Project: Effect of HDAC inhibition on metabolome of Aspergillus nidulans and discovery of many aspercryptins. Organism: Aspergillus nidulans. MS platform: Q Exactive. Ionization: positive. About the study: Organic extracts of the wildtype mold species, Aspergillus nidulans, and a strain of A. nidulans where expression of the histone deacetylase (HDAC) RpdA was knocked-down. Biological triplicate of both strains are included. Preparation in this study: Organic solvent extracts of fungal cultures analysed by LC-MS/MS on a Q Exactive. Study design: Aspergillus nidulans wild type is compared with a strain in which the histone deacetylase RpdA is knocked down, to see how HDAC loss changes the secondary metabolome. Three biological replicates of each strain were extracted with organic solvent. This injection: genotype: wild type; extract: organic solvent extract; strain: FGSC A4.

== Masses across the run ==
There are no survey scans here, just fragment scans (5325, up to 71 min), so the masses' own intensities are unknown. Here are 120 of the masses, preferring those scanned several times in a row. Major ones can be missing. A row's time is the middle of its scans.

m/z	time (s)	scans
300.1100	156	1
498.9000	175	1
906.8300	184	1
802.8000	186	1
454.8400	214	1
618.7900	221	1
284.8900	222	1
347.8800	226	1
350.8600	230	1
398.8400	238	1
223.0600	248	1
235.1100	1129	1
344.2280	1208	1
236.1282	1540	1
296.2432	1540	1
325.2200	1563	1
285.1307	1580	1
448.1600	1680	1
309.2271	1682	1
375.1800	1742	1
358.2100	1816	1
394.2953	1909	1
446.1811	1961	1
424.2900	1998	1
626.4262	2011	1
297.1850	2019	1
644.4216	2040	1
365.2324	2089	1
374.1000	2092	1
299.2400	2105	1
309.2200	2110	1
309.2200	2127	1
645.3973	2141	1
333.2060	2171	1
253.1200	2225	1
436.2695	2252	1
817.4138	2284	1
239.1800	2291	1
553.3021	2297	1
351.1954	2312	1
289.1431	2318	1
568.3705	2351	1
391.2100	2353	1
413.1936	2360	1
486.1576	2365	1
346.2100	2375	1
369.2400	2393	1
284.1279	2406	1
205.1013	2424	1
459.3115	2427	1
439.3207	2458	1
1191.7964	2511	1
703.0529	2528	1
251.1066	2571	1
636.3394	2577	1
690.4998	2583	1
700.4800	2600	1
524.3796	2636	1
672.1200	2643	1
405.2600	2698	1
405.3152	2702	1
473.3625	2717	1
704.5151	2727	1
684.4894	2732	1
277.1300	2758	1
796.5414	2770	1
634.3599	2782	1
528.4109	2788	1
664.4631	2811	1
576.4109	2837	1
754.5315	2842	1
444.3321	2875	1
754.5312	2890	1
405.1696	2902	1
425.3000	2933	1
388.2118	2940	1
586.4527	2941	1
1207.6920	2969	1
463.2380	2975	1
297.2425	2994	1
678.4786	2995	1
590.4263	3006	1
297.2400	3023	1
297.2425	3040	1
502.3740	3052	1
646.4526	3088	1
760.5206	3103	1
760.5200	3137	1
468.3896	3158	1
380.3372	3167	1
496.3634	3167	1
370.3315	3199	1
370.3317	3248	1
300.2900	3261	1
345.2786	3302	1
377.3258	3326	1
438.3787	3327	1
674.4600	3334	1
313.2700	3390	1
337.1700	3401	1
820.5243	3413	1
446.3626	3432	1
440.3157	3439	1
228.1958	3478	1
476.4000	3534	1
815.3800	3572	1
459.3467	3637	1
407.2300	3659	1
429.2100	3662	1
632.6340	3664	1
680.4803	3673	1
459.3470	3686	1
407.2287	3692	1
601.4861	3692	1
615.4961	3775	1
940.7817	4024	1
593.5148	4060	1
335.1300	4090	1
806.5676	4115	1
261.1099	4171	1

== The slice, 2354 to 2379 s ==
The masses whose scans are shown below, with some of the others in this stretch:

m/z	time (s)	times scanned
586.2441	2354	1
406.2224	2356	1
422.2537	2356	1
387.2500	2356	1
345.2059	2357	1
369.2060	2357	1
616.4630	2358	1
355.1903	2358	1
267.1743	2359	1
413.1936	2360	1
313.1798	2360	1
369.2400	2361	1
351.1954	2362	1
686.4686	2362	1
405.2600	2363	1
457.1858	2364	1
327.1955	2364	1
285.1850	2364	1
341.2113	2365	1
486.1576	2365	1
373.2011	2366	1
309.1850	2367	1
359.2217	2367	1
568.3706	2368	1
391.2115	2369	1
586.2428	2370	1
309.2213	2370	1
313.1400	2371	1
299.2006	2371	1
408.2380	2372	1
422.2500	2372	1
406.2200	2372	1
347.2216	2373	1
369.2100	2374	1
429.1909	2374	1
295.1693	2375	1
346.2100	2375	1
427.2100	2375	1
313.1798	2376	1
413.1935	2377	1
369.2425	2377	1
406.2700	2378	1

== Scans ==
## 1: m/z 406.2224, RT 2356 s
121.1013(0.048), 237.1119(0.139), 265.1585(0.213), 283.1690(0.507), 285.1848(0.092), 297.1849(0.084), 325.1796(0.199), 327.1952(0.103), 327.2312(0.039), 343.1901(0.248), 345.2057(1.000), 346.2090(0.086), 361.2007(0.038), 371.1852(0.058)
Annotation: C22H32NO6+; most likely C22H28O6 as [M+NH4]+. No structure assigned.

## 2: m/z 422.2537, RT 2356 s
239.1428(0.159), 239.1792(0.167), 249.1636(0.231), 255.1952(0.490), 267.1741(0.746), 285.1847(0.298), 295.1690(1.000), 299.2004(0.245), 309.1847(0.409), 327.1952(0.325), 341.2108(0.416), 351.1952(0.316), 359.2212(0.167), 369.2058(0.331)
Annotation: C23H36NO6+; most likely C23H32O6 as [M+NH4]+. No structure assigned.

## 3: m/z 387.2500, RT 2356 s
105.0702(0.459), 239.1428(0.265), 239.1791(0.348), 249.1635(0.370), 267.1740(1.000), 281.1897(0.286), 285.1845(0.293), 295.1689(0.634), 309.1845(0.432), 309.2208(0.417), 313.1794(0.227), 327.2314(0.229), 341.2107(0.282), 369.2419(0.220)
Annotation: Small ions: 105.0702 C8H9+. Formula: undetermined. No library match.

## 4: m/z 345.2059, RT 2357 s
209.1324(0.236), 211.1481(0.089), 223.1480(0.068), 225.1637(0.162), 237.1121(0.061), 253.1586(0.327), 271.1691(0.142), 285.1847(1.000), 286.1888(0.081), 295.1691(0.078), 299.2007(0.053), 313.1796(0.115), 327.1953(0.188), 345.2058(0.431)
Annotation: The ion is C21H29O4+.

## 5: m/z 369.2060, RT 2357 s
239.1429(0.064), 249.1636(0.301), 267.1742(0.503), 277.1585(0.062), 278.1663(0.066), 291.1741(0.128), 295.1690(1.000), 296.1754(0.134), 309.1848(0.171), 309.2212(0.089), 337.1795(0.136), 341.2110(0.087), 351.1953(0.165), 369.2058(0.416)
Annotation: The ion is C23H29O4+.

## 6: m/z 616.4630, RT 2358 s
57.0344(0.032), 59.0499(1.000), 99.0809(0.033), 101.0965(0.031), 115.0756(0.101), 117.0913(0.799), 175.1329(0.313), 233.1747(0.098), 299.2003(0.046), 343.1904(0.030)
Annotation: Likely PPG (10), CC(O)COC(C)COC(C)COC(C)COC(C)COC(C)COC(C)COC(C)COC(C)COC(C)CO (C30H62O11, [M+NH4]+). Class: Organooxygen compounds.
Ranked candidates for C30H62O11 [M+NH4]+:
81% PPG (10), CC(O)COC(C)COC(C)COC(C)COC(C)COC(C)COC(C)COC(C)COC(C)COC(C)CO
6% CC(O)COC(C)COC(C)COC(C)COC(C)COCC(C)OCC(C)OCC(C)OCC(C)OCC(C)O
13% other

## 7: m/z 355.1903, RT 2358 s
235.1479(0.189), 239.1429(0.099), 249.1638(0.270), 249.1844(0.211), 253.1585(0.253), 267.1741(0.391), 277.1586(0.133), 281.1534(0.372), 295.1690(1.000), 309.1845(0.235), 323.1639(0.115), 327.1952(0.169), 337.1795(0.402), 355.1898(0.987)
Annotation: Assigned ions: 295.1690 C20H23O2+, 281.1534 C19H21O2+, 267.1741 C19H23O+, 253.1585 C18H21O+, 249.1638 C19H21+, 235.1479 C18H19+. The ion is C22H27O4+.
Ranked candidates:
5% CC(=O)C12CCC(C)=CCC13CCC2C(C)(C=CC=C(C)C(=O)O)OC3=O as [M+H-H2O]+
5% CC12CCC(=O)C=C1C=CC1C3CCC4(CCC(=O)O4)C3(C)CC3OC312 as [M+H]+
90% other

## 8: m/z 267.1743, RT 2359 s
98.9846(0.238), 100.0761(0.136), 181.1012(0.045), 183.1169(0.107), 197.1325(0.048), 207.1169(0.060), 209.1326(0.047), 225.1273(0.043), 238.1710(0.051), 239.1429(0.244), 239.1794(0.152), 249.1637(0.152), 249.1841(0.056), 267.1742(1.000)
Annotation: Losses from the precursor: H2O to 249.1637, CO to 239.1794, C2H4 to 239.1429, C3H6 to 225.1273. Best ion formula, uncertain: C19H23O+.

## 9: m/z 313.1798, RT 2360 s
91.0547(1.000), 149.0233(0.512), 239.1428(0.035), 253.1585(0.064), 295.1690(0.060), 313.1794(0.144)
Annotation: The ion is C20H25O3+.

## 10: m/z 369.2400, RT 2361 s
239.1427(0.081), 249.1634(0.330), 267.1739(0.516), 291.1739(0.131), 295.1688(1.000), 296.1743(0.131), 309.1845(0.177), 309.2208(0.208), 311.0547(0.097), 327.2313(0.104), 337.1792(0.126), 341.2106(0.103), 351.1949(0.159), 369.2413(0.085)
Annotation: Probably not a sample metabolite as such: calcium adduct ion, CaC16H38N2O3Na+.

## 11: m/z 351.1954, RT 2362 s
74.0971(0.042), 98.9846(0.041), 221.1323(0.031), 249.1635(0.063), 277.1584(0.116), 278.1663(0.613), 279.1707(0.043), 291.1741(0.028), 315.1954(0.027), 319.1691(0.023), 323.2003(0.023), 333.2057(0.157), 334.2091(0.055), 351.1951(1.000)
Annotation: Best ion formula, uncertain: C23H27O3+.

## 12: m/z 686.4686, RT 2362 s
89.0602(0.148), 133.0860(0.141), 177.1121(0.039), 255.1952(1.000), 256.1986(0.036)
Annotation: Fragment formulas: 255.1952 C15H27O3+, 133.0860 C6H13O3+, 89.0602 C4H9O2+. C33H68NO13+; most likely C33H64O13 as [M+NH4]+. No structure assigned.
Ranked candidates for C33H64O13 [M+NH4]+:
13% CC(=O)CCCCCCCCCCC(=O)OCCOCCOCCOCCOCCOCCOCCOCCOCCOCCO (in silico)
87% other

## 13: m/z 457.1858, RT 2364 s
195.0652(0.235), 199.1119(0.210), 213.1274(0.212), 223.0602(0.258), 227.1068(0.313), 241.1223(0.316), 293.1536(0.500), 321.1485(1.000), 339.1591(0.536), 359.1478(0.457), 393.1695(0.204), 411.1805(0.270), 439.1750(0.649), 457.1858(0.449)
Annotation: The ion is C25H29O8+.

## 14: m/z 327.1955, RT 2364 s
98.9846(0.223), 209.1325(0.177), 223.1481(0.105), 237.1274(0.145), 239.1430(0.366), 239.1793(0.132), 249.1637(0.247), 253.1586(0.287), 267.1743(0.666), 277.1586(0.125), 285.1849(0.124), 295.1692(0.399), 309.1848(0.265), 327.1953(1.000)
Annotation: The ion is C21H27O3+.

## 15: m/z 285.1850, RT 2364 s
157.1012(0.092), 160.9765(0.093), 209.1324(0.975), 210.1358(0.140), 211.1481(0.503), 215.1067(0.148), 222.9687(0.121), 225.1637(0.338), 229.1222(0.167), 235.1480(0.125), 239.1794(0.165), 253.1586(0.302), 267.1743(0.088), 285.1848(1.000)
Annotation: Fragment formulas: 253.1586 C18H21O+, 225.1637 C17H21+, 211.1481 C16H19+, 209.1324 C16H17+. The ion is C19H25O2+.

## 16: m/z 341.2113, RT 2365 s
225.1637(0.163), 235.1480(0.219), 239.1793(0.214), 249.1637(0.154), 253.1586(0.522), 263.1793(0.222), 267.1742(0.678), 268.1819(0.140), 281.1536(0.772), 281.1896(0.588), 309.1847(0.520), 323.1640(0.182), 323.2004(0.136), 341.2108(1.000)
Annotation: Assigned ions: 281.1536 C19H21O2+, 267.1742 C19H23O+. The ion is C22H29O3+.

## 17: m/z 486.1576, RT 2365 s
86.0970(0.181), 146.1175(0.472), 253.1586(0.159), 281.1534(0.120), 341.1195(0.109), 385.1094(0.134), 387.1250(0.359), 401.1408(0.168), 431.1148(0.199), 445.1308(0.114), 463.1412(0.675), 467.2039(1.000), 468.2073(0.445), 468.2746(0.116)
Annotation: Small ions: 86.0970 C5H12N+. Commonly read as 86.0970 (leucine or isoleucine immonium), though other structures fit. Formula: undetermined. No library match.

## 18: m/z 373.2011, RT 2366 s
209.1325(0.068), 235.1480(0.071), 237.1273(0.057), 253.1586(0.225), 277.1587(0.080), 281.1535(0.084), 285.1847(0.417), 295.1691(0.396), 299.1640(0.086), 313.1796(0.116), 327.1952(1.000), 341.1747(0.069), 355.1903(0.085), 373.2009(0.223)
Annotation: The ion is C22H29O5+.

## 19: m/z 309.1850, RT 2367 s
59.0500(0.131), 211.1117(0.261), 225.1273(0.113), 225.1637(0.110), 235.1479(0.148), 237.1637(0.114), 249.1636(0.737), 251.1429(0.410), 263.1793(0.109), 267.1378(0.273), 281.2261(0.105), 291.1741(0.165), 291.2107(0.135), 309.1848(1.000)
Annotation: Peaks explained: 291.1741 C21H23O+, 267.1378 C18H19O2+, 251.1429 C18H19O+, 249.1636 C19H21+, 235.1479 C18H19+, 211.1117 C15H15O+. The ion is C21H25O2+.

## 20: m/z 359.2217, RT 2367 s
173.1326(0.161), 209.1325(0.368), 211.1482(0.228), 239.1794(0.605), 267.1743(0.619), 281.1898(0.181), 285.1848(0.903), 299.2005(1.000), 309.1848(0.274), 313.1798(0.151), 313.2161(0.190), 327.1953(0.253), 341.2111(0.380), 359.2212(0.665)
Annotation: The ion is C22H31O4+.

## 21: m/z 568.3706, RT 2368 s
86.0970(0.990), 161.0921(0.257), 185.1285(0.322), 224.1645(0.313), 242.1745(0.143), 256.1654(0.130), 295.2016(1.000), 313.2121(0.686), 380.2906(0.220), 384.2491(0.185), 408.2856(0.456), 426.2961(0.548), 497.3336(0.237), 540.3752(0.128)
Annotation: Fragment formulas: 426.2961 C22H40N3O5+, 408.2856 C22H38N3O4+, 295.2016 C16H27N2O3+, 86.0970 C5H12N+. C28H50N5O7+; most likely C28H49N5O7 as [M+H]+. No structure assigned.
Ranked candidates for C28H49N5O7 [M+H]+:
8% CCCCCCCCC1CC(=O)NCC(=O)NC(C)C(=O)NC(CC(C)C)C(=O)NC(C)C(=O)NC(C)C(=O)O1 (in silico)
5% Isariin C, CCCCCCC1CC(=O)NCC(=O)NC(C(C)C)C(=O)NC(CC(C)C)C(=O)NC(C)C(=O)NC(C)C(=O)O1
3% CCCCCCC(C)C1CC(=O)NCC(=O)NC(C)C(=O)NC(CC(C)C)C(=O)NC(C)C(=O)NC(C)C(=O)O1 (in silico)
84% other

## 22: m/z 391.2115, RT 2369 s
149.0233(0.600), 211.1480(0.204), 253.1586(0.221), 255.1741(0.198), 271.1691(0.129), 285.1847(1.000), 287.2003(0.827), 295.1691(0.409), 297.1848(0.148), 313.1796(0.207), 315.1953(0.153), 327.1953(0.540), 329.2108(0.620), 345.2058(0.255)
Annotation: Assigned product ions: 329.2108 C21H29O3+, 327.1953 C21H27O3+, 295.1691 C20H23O2+, 287.2003 C19H27O2+, 285.1847 C19H25O2+, 149.0233 C8H5O3+. The ion is C22H31O6+.

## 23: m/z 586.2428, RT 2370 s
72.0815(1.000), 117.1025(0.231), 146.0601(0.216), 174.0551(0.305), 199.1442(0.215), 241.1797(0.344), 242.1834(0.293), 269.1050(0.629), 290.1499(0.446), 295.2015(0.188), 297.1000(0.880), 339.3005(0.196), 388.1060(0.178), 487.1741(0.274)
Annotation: Small ions: 117.1025 C5H13N2O+, 72.0815 C4H10N+. Formula candidates: C26H40N3O10S+, score 0.24. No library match.

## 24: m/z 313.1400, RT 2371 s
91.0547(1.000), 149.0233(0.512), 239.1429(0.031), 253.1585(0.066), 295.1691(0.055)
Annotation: Small ions: 91.0547 C7H7+. Commonly read as 91.0547 (benzyl or tropylium), though other structures fit. Formula candidates: C14H21N2O6+, score 0.21. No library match.

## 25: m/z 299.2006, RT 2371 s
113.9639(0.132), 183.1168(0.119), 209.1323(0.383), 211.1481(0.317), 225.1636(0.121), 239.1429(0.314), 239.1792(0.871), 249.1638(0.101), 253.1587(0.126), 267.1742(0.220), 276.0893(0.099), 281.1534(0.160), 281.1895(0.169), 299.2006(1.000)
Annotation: The ion is C20H27O2+.

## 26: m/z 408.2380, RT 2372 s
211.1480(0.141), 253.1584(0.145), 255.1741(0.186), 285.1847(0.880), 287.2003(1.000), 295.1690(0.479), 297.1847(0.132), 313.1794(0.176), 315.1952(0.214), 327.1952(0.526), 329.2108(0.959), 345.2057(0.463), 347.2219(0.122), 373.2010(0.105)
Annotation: Losses from the precursor: H2O + NH3 to 373.2010. C22H34NO6+; most likely C22H30O6 as [M+NH4]+. No structure assigned.

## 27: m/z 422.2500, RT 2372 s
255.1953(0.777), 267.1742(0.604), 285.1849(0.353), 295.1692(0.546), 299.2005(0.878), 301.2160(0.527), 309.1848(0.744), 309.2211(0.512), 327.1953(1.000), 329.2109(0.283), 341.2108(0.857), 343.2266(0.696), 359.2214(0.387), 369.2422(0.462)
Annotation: Formula: undetermined. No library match.

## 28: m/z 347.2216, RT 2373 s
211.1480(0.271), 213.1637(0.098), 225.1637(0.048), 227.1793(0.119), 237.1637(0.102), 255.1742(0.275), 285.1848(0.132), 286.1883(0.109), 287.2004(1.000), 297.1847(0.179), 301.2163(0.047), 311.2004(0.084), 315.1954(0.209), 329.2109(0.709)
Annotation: C21H31O4+; most likely C21H30O4 as [M+H]+. No structure assigned.

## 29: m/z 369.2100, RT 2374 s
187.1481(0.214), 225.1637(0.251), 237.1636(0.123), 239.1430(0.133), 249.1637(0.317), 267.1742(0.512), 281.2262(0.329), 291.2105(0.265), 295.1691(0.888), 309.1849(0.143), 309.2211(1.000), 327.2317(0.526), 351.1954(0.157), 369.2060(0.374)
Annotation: Formula: undetermined. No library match.

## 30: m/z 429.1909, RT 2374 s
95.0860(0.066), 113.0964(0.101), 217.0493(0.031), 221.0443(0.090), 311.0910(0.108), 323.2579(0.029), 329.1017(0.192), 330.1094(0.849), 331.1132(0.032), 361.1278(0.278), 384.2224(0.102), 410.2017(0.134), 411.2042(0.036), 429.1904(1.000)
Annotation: Best ion formula, uncertain: C24H29O7+.

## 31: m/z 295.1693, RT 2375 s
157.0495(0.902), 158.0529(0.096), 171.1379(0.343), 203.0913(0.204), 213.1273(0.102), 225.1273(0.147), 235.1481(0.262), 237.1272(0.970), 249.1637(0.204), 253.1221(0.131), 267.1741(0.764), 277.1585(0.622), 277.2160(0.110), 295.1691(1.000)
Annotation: Assigned product ions: 277.1585 C20H21O+, 267.1741 C19H23O+, 249.1637 C19H21+, 237.1272 C17H17O+, 235.1481 C18H19+, 225.1273 C16H17O+. The ion is C20H23O2+.

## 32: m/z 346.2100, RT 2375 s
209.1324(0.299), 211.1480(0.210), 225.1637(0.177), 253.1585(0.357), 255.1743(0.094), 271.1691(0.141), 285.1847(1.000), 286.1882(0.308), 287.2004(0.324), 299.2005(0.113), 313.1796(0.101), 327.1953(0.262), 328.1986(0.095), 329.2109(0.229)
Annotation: Best ion formula, uncertain: C21H29O4+. What was isolated is the M+1 isotope of that ion.

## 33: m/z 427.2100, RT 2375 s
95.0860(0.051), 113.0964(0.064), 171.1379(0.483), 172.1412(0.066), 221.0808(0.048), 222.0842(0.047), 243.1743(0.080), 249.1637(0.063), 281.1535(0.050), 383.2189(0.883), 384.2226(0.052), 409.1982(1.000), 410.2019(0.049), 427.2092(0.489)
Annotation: Small ions: 113.0964 C7H13O+, 95.0860 C7H11+. Formula candidates: C23H32NaO6+, score 0.42. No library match.

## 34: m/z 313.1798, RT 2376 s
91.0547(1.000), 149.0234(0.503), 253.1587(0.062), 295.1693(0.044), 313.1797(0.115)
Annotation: Assigned ions: 295.1693 C20H23O2+, 253.1587 C18H21O+, 149.0234 C8H5O3+, 91.0547 C7H7+. The ion is C20H25O3+.

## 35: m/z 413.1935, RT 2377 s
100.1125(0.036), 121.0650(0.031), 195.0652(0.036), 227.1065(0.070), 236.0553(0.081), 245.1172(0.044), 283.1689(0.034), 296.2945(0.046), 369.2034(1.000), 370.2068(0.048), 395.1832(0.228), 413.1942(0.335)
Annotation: Assigned product ions: 395.1832 C22H28NaO5+, 369.2034 C21H30NaO4+. C22H30NaO6+; most likely C22H30O6 as [M+Na]+. No structure assigned.

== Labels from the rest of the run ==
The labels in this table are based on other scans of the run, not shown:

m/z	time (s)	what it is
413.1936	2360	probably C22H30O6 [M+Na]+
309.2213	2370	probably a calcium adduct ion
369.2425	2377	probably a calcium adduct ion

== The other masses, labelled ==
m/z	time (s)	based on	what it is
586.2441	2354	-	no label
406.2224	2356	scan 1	probably C22H28O6 [M+NH4]+
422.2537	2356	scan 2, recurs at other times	probably C23H32O6 [M+NH4]+ (perhaps background, or a peak's tail)
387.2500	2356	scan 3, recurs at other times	no label (perhaps background, or a peak's tail)
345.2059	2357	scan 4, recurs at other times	C21H29O4+ (perhaps background, or a peak's tail)
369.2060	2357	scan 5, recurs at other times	C23H29O4+ (perhaps background, or a peak's tail)
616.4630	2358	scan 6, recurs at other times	likely PPG (10), C30H62O11 [M+NH4]+, usually a lab contaminant (perhaps background, or a peak's tail)
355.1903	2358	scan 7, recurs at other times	C22H27O4+ (perhaps background, or a peak's tail)
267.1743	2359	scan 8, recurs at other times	tentatively C19H23O+ (perhaps background, or a peak's tail)
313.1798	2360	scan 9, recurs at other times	C20H25O3+ (perhaps background, or a peak's tail)
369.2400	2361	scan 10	probably a calcium adduct ion
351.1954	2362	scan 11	tentatively C23H27O3+
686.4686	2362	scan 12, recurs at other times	probably C33H64O13 [M+NH4]+ (perhaps background, or a peak's tail)
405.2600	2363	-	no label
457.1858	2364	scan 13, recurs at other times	C25H29O8+ (perhaps background, or a peak's tail)
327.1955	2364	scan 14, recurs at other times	C21H27O3+ (perhaps background, or a peak's tail)
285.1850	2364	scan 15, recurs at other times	C19H25O2+ (perhaps background, or a peak's tail)
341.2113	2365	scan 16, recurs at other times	C22H29O3+ (perhaps background, or a peak's tail)
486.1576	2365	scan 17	no label
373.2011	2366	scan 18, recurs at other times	C22H29O5+ (perhaps background, or a peak's tail)
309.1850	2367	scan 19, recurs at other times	C21H25O2+ (perhaps background, or a peak's tail)
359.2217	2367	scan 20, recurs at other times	C22H31O4+ (perhaps background, or a peak's tail)
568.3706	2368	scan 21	probably C28H49N5O7 [M+H]+
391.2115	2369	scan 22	C22H31O6+
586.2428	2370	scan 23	no label
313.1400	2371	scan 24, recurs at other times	no label (perhaps background, or a peak's tail)
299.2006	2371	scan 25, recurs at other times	C20H27O2+ (perhaps background, or a peak's tail)
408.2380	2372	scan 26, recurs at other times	probably C22H30O6 [M+NH4]+ (perhaps background, or a peak's tail)
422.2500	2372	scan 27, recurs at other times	no label (perhaps background, or a peak's tail)
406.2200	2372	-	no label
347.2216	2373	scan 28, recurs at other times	probably C21H30O4 [M+H]+ (perhaps background, or a peak's tail)
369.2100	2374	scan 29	no label
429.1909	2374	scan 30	tentatively C24H29O7+
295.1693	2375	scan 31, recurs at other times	C20H23O2+ (perhaps background, or a peak's tail)
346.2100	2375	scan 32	perhaps an isotope peak of C21H29O4+
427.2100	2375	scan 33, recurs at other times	no label (perhaps background, or a peak's tail)
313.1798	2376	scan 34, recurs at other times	C20H25O3+ (perhaps background, or a peak's tail)
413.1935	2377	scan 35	probably C22H30O6 [M+Na]+
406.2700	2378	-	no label